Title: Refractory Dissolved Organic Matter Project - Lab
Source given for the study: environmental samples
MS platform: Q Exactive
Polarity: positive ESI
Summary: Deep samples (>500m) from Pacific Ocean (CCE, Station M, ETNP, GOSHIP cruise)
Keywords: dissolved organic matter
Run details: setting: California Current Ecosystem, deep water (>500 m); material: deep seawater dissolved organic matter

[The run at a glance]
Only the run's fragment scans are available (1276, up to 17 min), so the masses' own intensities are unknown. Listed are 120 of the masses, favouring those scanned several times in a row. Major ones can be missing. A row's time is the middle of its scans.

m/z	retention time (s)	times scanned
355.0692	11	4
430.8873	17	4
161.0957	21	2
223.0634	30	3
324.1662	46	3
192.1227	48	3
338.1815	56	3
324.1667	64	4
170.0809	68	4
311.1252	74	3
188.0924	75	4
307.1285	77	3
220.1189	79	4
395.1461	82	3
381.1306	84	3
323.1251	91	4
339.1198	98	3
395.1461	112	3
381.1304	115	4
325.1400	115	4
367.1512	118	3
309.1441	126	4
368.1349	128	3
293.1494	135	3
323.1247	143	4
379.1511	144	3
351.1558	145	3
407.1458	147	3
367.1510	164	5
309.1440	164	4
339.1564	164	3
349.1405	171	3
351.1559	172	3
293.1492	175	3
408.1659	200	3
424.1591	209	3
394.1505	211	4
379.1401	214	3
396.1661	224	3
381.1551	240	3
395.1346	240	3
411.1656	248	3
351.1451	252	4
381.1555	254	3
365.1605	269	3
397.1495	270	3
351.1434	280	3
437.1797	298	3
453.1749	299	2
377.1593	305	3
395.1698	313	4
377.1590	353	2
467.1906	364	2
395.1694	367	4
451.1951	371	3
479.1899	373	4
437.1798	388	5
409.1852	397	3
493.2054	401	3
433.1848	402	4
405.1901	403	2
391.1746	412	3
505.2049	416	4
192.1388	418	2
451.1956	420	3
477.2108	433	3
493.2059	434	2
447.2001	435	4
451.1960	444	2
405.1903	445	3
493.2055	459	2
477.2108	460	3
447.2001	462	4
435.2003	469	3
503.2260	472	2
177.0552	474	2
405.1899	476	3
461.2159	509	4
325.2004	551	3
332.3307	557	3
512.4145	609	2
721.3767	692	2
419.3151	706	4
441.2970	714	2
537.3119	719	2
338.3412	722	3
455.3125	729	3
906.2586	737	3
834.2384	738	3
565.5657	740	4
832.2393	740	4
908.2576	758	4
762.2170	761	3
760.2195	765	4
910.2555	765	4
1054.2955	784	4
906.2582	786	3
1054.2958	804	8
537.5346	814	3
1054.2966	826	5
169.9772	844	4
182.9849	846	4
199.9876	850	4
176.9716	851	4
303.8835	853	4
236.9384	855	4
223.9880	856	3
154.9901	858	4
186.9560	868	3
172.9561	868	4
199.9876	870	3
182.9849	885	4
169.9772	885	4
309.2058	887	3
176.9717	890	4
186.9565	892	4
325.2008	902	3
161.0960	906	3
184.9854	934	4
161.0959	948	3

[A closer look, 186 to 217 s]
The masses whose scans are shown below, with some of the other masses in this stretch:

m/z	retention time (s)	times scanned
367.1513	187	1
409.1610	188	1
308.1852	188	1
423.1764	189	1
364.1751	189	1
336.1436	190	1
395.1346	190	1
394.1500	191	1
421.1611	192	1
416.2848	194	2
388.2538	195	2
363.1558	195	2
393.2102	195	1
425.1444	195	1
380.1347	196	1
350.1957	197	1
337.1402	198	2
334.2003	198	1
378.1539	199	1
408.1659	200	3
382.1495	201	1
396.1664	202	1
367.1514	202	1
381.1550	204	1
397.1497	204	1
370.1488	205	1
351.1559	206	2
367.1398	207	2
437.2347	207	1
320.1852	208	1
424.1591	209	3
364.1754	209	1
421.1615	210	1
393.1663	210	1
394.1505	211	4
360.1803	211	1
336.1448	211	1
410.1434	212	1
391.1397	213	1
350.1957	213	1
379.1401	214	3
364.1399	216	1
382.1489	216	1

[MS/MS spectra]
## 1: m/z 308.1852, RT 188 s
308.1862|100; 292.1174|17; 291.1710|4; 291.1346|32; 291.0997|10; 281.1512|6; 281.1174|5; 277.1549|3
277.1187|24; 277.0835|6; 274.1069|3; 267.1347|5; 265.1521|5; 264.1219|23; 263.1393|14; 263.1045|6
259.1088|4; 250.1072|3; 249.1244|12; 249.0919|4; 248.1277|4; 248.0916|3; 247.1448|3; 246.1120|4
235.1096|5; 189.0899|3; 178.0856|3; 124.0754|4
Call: Likely metal adduct ion. Confidence 0.80.

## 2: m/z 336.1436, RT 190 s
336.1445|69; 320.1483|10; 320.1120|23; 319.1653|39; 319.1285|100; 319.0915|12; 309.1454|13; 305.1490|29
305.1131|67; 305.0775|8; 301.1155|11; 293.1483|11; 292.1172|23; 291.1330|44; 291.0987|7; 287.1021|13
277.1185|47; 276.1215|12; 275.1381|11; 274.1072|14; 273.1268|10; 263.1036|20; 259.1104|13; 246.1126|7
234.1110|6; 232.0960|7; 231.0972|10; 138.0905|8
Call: Likely metal adduct ion. Confidence 0.50.

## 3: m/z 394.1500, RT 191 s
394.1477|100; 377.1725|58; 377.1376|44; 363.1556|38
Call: Ion formula probably C19H24NO8+. This scan alone may not settle the call.

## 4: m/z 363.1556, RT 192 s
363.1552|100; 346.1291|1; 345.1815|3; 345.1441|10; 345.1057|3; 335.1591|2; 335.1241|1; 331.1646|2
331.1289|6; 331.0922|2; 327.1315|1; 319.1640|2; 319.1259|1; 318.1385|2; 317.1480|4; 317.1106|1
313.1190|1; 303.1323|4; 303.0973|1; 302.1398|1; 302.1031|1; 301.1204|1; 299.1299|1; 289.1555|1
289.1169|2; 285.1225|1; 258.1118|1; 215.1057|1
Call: Ion formula probably C19H19N6O2+. This scan alone may not settle the call.

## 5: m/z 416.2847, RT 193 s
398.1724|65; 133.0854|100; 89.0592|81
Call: Ion formula probably C18H42NO9+. Confidence 0.58.
Peaks: 89.0592 C4H9O2+; 133.0854 C6H13O3+
Possible structures for C18H38O9 [M+NH4]+ (probability): OCCOCCOCCOCCCCOCCOCCOCCOCCO: 0.10; not listed: 0.90

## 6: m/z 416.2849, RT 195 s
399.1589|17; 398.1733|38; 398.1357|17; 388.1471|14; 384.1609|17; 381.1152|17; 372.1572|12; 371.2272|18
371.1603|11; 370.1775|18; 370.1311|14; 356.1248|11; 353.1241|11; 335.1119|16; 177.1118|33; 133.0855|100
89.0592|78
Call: Ion formula probably C18H42NO9+. Confidence 0.70.
Peaks: 89.0592 C4H9O2+; 133.0855 C6H13O3+; 177.1118 C8H17O4+; 371.2272 C16H35O9+ (C2H7N lost)

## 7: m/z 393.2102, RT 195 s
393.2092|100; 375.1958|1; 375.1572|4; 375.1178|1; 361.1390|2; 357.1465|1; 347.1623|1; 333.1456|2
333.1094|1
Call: Ion formula probably C16H34NaO9+. Another ion of the same compound would help confirm this.

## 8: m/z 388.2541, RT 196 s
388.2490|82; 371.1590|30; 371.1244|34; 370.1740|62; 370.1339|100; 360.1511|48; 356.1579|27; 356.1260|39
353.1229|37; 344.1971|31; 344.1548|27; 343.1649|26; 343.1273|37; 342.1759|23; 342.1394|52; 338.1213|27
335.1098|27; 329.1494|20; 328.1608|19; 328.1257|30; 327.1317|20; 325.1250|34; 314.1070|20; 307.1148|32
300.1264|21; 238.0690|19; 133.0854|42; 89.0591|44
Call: Ion formula probably C16H38NO9+. This scan alone may not settle the call.

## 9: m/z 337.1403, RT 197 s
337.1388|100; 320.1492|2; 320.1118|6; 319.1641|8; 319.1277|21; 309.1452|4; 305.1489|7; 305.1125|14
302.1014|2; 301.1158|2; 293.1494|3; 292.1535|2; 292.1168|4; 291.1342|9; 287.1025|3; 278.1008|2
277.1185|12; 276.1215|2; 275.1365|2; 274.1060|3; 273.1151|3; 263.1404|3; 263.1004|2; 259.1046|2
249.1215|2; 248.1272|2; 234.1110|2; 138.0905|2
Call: Ion formula probably C16H21N2O6+. Confidence 0.81.
Peaks: 138.0905 C8H12NO+; 234.1110 C13H16NO3+; 248.1272 C14H18NO3+ (C2H3NO3 lost); 249.1215 C13H17N2O3+ (C3H4O3 lost); 274.1060 C15H16NO4+ (CH5NO2 lost); 276.1215 C15H18NO4+ (CH3NO2 lost); 278.1008 C14H16NO5+ (C2H5NO lost); 292.1168 C15H18NO5+ (CH3NO lost); 293.1494 C15H21N2O4+ (CO2 lost); 302.1014 C16H16NO5+ (H2O + NH3 lost); 305.1125 C15H17N2O5+ (CH4O lost); 319.1277 C16H19N2O5+ (H2O lost); 320.1118 C16H18NO6+ (NH3 lost); 337.1388 C16H21N2O6+ precursor

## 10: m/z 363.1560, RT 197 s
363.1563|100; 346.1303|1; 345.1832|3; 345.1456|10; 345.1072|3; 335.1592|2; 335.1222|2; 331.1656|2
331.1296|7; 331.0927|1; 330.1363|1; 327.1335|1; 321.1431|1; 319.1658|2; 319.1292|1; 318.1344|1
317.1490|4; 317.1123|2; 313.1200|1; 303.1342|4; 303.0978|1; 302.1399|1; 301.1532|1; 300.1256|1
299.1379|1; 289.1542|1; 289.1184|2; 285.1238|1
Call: Precursor loses H2O to 345.1456, CH4O to 331.1296, CH2O2 to 317.1490, C2H4O2 to 303.1342. Tentative formulas, best first: C16H28O7P+, score 0.66; C21H24NaO4+, score 0.20. Top candidate: [M+H]+ of C16H27O7P. Under C16H28O7P+: fragments: 345.1456 C16H26O6P+, 331.1296 C15H24O6P+, 327.1335 C16H24O5P+, 319.1658 C15H28O5P+, 319.1292 C14H24O6P+, 303.1342 C14H24O5P+, 303.0978 C13H20O6P+, 289.1542 C14H26O4P+, 289.1184 C13H22O5P+, 285.1238 C14H22O4P+. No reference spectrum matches.

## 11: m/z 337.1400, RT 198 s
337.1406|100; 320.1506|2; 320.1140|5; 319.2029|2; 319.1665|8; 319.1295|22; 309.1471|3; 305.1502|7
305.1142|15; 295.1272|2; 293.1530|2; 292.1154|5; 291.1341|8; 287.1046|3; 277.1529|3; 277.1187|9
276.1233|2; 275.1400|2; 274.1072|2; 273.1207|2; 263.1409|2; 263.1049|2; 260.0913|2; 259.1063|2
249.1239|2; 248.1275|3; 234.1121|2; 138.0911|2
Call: Precursor loses H2O to 319.1295, CH4O to 305.1142, CH2O2 to 291.1341, C2H4O2 to 277.1187. Tentative formulas, best first: C14H26O7P+, score 0.55. Top candidate: [M+H]+ of C14H25O7P. Under C14H26O7P+: assigned ions: 319.1295 C14H24O6P+, 305.1142 C13H22O6P+, 291.1341 C13H24O5P+, 277.1187 C12H22O5P+, 275.1400 C13H24O4P+, 249.1239 C11H22O4P+. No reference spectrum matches.

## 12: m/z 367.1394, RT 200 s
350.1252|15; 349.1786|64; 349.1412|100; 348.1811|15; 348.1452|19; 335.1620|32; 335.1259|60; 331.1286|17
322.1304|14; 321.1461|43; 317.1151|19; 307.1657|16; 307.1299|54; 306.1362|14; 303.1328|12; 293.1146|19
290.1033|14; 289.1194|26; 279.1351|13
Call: Likely metal adduct ion. Confidence 0.51.

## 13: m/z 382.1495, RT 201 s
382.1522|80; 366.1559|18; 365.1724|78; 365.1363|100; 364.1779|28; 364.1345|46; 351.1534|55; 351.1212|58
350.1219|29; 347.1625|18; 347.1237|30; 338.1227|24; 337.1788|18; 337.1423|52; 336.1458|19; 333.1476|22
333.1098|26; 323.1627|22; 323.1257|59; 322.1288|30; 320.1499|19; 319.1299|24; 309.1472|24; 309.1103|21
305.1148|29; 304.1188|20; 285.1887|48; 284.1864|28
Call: Likely metal adduct ion. This scan alone may not settle the call. Confidence 0.70.

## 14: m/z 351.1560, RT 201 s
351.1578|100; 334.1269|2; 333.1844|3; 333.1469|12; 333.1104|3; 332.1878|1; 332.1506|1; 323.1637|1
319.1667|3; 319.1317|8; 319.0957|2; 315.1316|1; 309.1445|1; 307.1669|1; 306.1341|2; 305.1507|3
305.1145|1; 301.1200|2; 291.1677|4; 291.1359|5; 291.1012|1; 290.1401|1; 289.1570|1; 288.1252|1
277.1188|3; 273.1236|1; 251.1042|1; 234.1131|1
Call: Likely metal adduct ion. Confidence 0.54.

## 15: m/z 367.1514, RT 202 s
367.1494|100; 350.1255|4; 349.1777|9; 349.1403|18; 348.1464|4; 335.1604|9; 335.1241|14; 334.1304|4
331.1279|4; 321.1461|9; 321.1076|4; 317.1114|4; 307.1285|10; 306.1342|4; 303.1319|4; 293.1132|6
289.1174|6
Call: Precursor loses H2O to 349.1403, CH4O to 335.1241, CH2O2 to 321.1461, C2H4O2 to 307.1285. Tentative formulas, best first: C15H28O8P+, score 0.79. Top candidate: [M+H]+ of C15H27O8P. Under C15H28O8P+: assigned product ions: 349.1403 C15H26O7P+, 335.1241 C14H24O7P+, 321.1076 C13H22O7P+, 307.1285 C13H24O6P+, 293.1132 C12H22O6P+. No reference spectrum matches.

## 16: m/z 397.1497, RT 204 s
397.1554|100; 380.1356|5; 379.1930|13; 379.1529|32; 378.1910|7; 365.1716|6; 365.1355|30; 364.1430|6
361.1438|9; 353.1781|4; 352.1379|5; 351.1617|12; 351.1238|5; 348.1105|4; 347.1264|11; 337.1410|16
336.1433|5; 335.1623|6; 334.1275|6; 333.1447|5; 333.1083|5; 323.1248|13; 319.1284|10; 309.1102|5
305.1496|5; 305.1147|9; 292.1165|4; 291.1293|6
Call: Likely metal adduct ion. Confidence 0.71.

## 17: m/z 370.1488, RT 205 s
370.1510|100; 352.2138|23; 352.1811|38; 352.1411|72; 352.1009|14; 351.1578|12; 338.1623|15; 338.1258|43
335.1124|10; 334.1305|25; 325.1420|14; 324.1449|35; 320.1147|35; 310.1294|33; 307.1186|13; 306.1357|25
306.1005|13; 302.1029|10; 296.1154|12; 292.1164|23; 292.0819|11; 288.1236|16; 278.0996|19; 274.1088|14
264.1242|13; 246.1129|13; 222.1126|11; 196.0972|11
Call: Ion formula probably C17H24NO8+. Another ion of the same compound would help confirm this.

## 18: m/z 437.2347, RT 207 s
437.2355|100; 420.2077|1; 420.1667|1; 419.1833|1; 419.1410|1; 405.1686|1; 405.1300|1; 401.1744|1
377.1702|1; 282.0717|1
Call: Ion formula C18H38NaO10+; adduct and structure open. Another ion of the same compound would help confirm this.

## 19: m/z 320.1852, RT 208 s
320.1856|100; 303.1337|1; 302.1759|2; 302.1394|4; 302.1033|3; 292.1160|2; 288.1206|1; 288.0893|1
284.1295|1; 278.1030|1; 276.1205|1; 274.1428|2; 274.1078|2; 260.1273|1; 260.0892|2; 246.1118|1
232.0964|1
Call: Ion formula C18H26NO4+; adduct and structure open. Another ion of the same compound would help confirm this.

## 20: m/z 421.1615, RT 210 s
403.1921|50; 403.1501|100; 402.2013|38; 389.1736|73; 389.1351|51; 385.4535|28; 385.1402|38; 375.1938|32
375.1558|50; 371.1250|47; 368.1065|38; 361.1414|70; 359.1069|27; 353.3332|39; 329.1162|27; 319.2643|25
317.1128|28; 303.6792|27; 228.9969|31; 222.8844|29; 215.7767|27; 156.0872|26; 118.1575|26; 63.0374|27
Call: Ion C23H26NaO6+, likely [M+Na]+ of C23H26O6; structure open.

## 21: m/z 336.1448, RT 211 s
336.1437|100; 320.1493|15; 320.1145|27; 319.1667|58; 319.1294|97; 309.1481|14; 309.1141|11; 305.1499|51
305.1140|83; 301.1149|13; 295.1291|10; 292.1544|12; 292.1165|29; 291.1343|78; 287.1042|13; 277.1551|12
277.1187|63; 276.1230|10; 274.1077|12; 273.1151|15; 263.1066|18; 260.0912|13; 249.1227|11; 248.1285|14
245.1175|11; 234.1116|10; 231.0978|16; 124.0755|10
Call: Likely metal adduct ion. Confidence 0.50.

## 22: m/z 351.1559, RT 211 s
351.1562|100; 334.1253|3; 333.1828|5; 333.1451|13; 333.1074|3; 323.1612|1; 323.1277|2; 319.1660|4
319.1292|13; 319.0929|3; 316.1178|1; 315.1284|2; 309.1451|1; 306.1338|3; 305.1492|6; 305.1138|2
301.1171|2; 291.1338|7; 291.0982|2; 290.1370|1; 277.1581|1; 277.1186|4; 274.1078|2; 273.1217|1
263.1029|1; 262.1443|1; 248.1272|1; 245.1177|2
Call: Likely metal adduct ion. Confidence 0.54.

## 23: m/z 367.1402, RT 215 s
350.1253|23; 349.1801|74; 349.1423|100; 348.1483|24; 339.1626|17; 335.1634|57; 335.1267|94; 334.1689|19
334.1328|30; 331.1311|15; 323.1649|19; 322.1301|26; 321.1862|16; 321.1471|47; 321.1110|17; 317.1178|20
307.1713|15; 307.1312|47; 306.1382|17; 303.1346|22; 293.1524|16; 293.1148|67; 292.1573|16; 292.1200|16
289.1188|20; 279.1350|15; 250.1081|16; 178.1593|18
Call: Likely metal adduct ion. Confidence 0.51.

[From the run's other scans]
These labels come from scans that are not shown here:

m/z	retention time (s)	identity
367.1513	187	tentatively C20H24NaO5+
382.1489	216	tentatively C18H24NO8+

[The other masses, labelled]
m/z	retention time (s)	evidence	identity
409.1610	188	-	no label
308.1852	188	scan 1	probably a metal adduct ion
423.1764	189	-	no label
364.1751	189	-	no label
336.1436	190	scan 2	probably a metal adduct ion
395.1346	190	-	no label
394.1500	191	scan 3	tentatively C19H24NO8+
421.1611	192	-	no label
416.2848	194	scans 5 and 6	tentatively C18H42NO9+, in a PEG-type series, so probably a contaminant
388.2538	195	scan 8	tentatively C16H38NO9+
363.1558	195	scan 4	tentatively C19H19N6O2+
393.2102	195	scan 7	tentatively C16H34NaO9+
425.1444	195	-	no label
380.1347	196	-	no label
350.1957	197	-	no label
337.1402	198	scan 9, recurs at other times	tentatively C16H21N2O6+ (perhaps background, or a peak's tail)
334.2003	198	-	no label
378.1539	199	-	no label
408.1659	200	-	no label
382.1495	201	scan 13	probably a metal adduct ion
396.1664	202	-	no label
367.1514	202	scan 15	no label
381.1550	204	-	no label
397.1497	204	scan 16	probably a metal adduct ion
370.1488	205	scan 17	tentatively C17H24NO8+
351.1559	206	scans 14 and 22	probably a metal adduct ion
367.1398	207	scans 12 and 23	probably a metal adduct ion
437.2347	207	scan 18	probably C18H38NaO10+
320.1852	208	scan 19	probably C18H26NO4+
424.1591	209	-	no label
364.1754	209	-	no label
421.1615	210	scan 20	probably C23H26O6 [M+Na]+
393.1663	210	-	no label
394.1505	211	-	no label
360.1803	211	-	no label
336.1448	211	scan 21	probably a metal adduct ion
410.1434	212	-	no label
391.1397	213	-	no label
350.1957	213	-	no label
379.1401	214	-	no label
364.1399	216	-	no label